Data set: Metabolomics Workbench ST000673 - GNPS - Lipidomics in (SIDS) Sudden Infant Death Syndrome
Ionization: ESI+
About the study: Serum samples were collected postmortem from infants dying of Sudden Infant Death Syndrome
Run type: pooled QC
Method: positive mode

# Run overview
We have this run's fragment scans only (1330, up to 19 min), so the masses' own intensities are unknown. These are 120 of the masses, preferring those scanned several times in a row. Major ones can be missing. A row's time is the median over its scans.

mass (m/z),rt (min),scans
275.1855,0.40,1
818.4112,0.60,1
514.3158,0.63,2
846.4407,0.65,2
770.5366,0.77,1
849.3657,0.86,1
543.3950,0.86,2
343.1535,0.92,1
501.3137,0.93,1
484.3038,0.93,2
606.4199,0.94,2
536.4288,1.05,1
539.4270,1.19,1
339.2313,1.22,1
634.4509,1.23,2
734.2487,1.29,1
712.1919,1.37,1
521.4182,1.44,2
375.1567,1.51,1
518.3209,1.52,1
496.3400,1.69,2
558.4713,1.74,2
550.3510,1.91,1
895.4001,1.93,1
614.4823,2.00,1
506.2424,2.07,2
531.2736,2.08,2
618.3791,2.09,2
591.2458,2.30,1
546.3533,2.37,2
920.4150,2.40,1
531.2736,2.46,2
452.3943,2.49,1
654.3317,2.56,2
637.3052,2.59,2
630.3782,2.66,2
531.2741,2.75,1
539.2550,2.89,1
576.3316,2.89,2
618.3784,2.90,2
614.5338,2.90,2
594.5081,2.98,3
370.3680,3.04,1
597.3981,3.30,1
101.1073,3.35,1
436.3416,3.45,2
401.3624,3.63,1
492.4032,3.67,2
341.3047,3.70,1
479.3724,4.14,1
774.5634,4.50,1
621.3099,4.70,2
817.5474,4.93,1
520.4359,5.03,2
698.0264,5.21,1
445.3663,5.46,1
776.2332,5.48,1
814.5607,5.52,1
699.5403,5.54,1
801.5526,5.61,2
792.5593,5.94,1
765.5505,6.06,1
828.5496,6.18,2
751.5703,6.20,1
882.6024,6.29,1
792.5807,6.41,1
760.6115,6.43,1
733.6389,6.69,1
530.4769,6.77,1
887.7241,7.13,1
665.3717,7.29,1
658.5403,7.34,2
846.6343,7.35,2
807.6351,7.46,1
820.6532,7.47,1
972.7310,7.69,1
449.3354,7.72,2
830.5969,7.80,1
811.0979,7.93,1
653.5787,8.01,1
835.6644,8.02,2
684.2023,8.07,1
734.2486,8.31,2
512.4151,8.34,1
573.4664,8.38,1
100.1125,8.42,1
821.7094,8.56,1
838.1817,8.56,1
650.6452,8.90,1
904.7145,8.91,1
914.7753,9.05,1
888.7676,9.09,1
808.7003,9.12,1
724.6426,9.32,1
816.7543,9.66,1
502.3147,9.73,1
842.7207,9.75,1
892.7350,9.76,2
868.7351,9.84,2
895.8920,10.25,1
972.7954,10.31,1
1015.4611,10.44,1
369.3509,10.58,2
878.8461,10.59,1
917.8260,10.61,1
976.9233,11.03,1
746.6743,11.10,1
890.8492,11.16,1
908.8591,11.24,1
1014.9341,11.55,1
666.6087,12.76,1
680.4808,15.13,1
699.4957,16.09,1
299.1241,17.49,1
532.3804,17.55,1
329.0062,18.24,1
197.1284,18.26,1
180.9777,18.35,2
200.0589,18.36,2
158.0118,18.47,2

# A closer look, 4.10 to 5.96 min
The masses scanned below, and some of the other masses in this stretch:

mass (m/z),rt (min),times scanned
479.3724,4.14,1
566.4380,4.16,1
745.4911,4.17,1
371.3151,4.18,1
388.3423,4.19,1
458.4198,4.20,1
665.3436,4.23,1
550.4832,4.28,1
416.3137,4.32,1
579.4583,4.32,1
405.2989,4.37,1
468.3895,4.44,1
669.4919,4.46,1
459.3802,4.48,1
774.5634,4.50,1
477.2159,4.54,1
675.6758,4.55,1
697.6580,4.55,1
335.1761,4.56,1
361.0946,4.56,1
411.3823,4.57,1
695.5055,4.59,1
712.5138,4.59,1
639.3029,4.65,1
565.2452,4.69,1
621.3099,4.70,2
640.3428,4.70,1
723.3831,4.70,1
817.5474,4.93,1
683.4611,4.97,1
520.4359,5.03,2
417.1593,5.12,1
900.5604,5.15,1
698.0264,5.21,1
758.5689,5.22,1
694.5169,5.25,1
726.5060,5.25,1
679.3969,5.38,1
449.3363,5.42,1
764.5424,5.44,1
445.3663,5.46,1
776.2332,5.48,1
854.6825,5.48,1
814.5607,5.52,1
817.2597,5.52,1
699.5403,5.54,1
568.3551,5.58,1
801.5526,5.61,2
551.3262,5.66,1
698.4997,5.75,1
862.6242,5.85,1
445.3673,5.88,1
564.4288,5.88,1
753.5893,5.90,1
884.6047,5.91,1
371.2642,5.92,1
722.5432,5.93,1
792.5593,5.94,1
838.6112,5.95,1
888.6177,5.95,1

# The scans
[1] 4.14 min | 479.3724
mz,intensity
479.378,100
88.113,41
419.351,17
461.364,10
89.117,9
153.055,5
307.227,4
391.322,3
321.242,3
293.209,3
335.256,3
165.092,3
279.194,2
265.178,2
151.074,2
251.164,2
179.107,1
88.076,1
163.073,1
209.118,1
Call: Precursor loses H2O to 461.364, C2H4O2 to 419.351. By mass alone: 153.055 C8H9O3+.

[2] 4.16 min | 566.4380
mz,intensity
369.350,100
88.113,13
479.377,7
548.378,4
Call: [M+NH4]+ of C33H56O6; a weak lead is cholesteryl galactoside, CC(C)CCCC(C)C1CCC2C3CC=C4CC(OC5OC(CO)C(O)C(O)C5O)CCC4(C)C3CCC12C or something close to it.
Fragment ions:
- 369.350 C27H45+ (C6H15NO6 lost)

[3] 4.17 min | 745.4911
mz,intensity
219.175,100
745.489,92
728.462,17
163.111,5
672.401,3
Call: Tentatively CC(C)(C)c1cc(Cn2c(=O)n(Cc3cc(C(C)(C)C)c(O)c(C(C)(C)C)c3)c(=O)n(Cc3cc(C(C)(C)C)c(O)c(C(C)(C)C)c3)c2=O)ccc1O (C44H61N3O6, [M+NH4]+). Likely class: Benzene and substituted derivatives.
Possible structures for C44H61N3O6 [M+NH4]+ (probability):
- CC(C)(C)c1cc(Cn2c(=O)n(Cc3cc(C(C)(C)C)c(O)c(C(C)(C)C)c3)c(=O)n(Cc3cc(C(C)(C)C)c(O)c(C(C)(C)C)c3)c2=O)ccc1O, p=0.67
- other, p=0.33
Fragment ions:
- 745.489 C44H65N4O6+ (precursor)
- 728.462 C44H62N3O6+ (NH3 lost)
- 219.175 C15H23O+
- 163.111 C11H15O+

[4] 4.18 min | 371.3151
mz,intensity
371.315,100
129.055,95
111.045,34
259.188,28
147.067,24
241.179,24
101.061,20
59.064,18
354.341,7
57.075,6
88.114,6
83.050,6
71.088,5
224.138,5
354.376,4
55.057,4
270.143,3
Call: Best ion formula, uncertain: C22H43O4+. This scan alone may not settle the call.

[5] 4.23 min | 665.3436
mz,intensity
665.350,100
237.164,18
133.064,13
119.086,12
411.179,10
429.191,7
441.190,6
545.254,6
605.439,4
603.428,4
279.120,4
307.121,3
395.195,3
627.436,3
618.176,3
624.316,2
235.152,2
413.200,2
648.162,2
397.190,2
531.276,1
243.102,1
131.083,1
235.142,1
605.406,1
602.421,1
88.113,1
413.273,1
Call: By mass alone: 119.086 C9H11+, 88.113 C5H14N+.

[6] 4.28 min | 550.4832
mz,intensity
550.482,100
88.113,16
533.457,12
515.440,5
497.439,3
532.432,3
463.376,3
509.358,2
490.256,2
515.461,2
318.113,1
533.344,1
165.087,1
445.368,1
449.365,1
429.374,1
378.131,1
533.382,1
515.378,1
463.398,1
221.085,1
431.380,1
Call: Precursor loses NH3 to 533.457. By mass alone: 88.113 C5H14N+.

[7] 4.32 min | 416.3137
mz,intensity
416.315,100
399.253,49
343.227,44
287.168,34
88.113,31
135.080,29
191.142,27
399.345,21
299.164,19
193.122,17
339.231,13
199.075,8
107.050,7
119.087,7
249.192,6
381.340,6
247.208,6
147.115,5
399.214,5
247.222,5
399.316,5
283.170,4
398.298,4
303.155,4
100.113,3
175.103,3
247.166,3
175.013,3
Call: Best ion formula, uncertain: C26H42NO3+. This scan alone may not settle the call.
Fragment ions:
- 416.315 C26H42NO3+ (precursor)
- 343.227 C22H31O3+ (C4H11N lost)
- 339.231 C23H31O2+
- 199.075 C13H11O2+
- 193.122 C12H17O2+
- 191.142 C13H19O+
- 135.080 C9H11O+
- 107.050 C7H7O+

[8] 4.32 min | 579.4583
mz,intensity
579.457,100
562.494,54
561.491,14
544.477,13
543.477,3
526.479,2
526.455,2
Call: Best ion formula, uncertain: C33H64NaO6+. This ion alone may not settle the call.

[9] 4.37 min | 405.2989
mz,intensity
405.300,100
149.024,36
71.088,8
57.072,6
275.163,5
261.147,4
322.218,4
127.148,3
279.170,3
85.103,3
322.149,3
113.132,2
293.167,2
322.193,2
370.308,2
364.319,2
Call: Formula candidates: C25H41O4+ 0.45. By mass alone: 127.148 C9H19+, 113.132 C8H17+.

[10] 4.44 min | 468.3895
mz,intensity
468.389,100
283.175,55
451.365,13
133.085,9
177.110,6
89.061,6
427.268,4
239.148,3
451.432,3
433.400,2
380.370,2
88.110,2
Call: Best ion formula, uncertain: C24H54NO7+. This spectrum alone may not be enough to confirm it.
Fragment ions:
- 468.389 C24H54NO7+ (precursor)
- 451.365 C24H51O7+ (NH3 lost)
- 283.175 C12H27O7+ (C12H27N lost)
- 239.148 C10H23O6+

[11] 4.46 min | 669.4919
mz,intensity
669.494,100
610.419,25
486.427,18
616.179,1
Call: A weak lead: SM 30:1;O2, C35H71N2O6P, [M+Na]+.
Fragment ions:
- 669.494 C35H71N2NaO6P+ (precursor)
- 610.419 C32H62NNaO6P+ (C3H9N lost)
- 486.427 C30H57NNaO2+ (C5H14NO4P lost)

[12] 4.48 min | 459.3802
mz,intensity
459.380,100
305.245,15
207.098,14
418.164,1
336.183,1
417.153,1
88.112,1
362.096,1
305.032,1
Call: Ion C28H52NaO3+, likely [M+Na]+ of C28H52O3; structure open. This ion alone may not settle the call.
Fragment ions:
- 459.380 C28H52NaO3+ (precursor)
- 305.245 C18H34NaO2+ (C10H18O lost)

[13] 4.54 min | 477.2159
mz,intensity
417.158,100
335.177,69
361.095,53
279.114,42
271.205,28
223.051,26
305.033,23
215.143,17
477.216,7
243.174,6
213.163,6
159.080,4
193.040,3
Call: Formula candidates: C31H29N2O3+ 0.17.

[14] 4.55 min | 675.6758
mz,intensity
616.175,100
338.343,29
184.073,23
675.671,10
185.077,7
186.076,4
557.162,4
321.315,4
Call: Composition C44H87N2O2+; not identified further. This scan alone may not settle the call. Some main peaks are unassigned, so the spectrum may be mixed.

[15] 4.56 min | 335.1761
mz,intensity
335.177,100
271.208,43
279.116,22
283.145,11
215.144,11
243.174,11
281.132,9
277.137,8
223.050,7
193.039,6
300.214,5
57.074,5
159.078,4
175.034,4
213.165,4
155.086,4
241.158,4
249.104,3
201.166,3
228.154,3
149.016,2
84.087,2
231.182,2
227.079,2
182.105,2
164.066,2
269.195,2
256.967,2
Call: Best ion formula, uncertain: C19H28O3P+. May be an in-source fragment.

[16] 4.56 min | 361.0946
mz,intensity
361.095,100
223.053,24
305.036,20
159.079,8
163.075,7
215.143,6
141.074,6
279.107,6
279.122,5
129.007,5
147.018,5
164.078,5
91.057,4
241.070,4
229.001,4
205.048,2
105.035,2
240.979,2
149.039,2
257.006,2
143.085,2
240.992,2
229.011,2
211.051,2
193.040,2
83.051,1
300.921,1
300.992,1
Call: Best ion formula, uncertain: C15H23O6P2+. May be an in-source fragment.

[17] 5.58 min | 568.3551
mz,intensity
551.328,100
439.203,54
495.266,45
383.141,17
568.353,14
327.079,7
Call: Ion C34H51NO4P+, likely [M+NH4]+ of C34H47O4P; structure open.
Possible structures for C34H47O4P [M+NH4]+ (probability):
- bis(2,4-ditert-butylphenyl) phenyl phosphate, CC(C)(C)c1ccc(OP(=O)(Oc2ccccc2)Oc2ccc(C(C)(C)C)cc2C(C)(C)C)c(C(C)(C)C)c1, p=0.22
- CC(C)(C)c1ccc(OP(=O)(Oc2ccc(C(C)(C)C)cc2)Oc2ccc(C(C)(C)C)cc2C(C)(C)C)cc1 (in silico), p=0.12
- other, p=0.66
Fragment ions:
- 568.353 C34H51NO4P+ (precursor)
- 551.328 C34H48O4P+ (NH3 lost)
- 495.266 C30H40O4P+ (C4H11N lost)
- 439.203 C26H32O4P+ (C8H19N lost)
- 383.141 C22H24O4P+ (C12H27N lost)
- 327.079 C18H16O4P+

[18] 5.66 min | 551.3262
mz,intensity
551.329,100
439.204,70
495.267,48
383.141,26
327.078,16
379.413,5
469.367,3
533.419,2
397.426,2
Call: Tentatively bis(2,4-ditert-butylphenyl) phenyl phosphate, CC(C)(C)c1ccc(OP(=O)(Oc2ccccc2)Oc2ccc(C(C)(C)C)cc2C(C)(C)C)c(C(C)(C)C)c1 (C34H47O4P, [M+H]+).
Possible structures for C34H47O4P [M+H]+ (probability):
- bis(2,4-ditert-butylphenyl) phenyl phosphate, CC(C)(C)c1ccc(OP(=O)(Oc2ccccc2)Oc2ccc(C(C)(C)C)cc2C(C)(C)C)c(C(C)(C)C)c1, p=0.55
- other, p=0.45
Fragment ions:
- 551.329 C34H48O4P+ (precursor)
- 495.267 C30H40O4P+ (C4H8 lost)
- 439.204 C26H32O4P+ (C8H16 lost)
- 383.141 C22H24O4P+ (C12H24 lost)
- 327.078 C18H16O4P+

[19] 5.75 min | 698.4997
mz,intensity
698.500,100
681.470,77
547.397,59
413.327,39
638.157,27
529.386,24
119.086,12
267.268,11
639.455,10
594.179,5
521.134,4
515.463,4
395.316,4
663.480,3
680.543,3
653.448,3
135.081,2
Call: Best ion formula, uncertain: C42H68NO7+.
Possible structures for C42H64O7 [M+NH4]+ (probability):
- CCCCCCCCCCCCCCCCCC(=O)OCC(O)C1OC(c2ccc(C)c(C)c2)OC2COC(c3ccc(C)c(C)c3)OC21, p=0.23
- other, p=0.77
Fragment ions:
- 698.500 C42H68NO7+ (precursor)
- 681.470 C42H65O7+ (NH3 lost)
- 547.397 C33H55O6+ (C9H13NO lost)
- 529.386 C33H53O5+ (C9H15NO2 lost)
- 515.463 C38H59+ (C4H9NO7 lost)
- 413.327 C24H45O5+
- 395.316 C24H43O4+
- 267.268 C18H35O+
- 119.086 C9H11+

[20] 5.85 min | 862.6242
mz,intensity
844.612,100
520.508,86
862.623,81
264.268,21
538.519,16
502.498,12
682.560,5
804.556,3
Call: A weak lead: Hex2Cer 34:1;O2, C46H87NO13, [M+H]+.
Fragment ions:
- 862.623 C46H88NO13+ (precursor)
- 844.612 C46H86NO12+ (H2O lost)
- 682.560 C40H76NO7+ (C6H12O6 lost)
- 538.519 C34H68NO3+
- 520.508 C34H66NO2+
- 502.498 C34H64NO+
- 264.268 C18H34N+

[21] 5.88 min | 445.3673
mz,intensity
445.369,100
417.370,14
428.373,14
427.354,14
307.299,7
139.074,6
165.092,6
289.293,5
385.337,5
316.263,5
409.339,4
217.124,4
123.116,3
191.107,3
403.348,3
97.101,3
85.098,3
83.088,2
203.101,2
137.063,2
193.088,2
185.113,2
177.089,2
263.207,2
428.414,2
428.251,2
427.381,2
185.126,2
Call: Composition C29H49O3+; not identified further. This scan alone may not settle the call.

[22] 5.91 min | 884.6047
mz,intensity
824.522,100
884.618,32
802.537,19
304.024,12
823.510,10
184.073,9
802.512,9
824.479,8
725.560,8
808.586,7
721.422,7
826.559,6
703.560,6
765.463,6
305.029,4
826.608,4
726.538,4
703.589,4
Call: Comes out with scan 20, and the two masses fit one molecule, C46H87NO13, as [M+H]+ there and [M+Na]+ here. Probably Hex2Cer 34:1;O2, C46H87NO13, as [M+Na]+. This ion alone may not settle the call.
Fragment ions:
- 884.618 C46H87NNaO13+ (precursor)
- 826.608 C46H84NO11+
- 808.586 C44H83NNaO10+ (C2H4O3 lost)
- 726.538 C37H76NO12+ (C9H11NaO lost)

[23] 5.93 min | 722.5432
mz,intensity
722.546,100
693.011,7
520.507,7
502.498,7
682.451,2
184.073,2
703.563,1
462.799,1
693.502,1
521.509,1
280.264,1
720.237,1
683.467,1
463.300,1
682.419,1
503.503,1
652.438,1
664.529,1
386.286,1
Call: Composition C40H78NNaO6P+; not identified further. This ion alone may not settle the call.

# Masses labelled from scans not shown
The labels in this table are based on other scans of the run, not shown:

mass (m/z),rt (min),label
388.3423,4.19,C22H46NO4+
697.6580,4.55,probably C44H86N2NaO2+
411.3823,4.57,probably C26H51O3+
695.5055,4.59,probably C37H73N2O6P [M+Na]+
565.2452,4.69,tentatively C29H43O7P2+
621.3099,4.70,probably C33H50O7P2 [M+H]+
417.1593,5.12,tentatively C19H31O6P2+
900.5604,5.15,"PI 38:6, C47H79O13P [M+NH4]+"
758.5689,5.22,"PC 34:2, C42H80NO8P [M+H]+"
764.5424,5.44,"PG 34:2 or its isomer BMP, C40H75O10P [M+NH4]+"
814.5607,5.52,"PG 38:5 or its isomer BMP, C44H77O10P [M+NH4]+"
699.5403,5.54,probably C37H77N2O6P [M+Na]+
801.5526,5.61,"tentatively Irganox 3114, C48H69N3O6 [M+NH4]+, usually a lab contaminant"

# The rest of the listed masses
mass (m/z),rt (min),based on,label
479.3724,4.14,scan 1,unlabelled
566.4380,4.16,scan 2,"tentatively cholesteryl galactoside or an isomer, C33H56O6 [M+NH4]+"
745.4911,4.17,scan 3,"tentatively CC(C)(C)c1cc(Cn2c(=O)n(Cc3cc(C(C)(C)C)c(O)c(C(C)(C)C)c3)c(=O)n(Cc3cc(C(C)(C)C)c(O)c(C(C)(C)C)c3)c2=O)ccc1O, C44H61N3O6 [M+NH4]+, usually a lab contaminant"
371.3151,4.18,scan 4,tentatively C22H43O4+
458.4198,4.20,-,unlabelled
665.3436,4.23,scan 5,unlabelled
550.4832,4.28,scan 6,unlabelled
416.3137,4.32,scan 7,tentatively C26H42NO3+
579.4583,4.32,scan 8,tentatively C33H64NaO6+
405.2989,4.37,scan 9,unlabelled
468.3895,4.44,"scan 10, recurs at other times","tentatively C24H54NO7+ (perhaps background, or a peak's tail)"
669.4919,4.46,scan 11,"tentatively SM 30:1;O2, C35H71N2O6P [M+Na]+"
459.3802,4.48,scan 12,probably C28H52O3 [M+Na]+
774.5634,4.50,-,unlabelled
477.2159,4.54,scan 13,unlabelled
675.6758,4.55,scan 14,probably C44H87N2O2+ (the spectrum may be mixed)
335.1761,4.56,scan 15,tentatively C19H28O3P+
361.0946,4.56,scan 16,tentatively C15H23O6P2+
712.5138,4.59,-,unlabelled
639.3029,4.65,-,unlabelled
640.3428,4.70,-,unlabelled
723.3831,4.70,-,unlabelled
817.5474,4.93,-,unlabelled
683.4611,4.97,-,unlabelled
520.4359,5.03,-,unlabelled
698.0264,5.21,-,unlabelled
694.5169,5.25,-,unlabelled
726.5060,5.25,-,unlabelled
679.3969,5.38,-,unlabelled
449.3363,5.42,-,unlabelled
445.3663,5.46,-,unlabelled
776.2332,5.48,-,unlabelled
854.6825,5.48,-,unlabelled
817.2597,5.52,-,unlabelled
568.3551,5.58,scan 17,probably C34H47O4P [M+NH4]+
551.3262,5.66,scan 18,"tentatively bis(2,4-ditert-butylphenyl) phenyl phosphate, C34H47O4P [M+H]+, usually a lab contaminant"
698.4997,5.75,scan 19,tentatively C42H68NO7+
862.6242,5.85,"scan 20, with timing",probably [M+H]+ of the molecule that gives 884.6047 (likely Hex2Cer 34:1;O2)
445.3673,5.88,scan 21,probably C29H49O3+
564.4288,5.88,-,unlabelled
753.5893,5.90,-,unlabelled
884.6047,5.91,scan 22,"likely Hex2Cer 34:1;O2, C46H87NO13 [M+Na]+"
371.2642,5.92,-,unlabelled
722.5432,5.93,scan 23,probably C40H78NNaO6P+
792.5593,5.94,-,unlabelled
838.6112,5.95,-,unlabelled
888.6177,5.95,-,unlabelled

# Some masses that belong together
- At 5.91 min, 2 masses probably come from one molecule, likely Hex2Cer 34:1;O2 (C46H87NO13): 884.6047 [M+Na]+ and 862.6242 [M+H]+.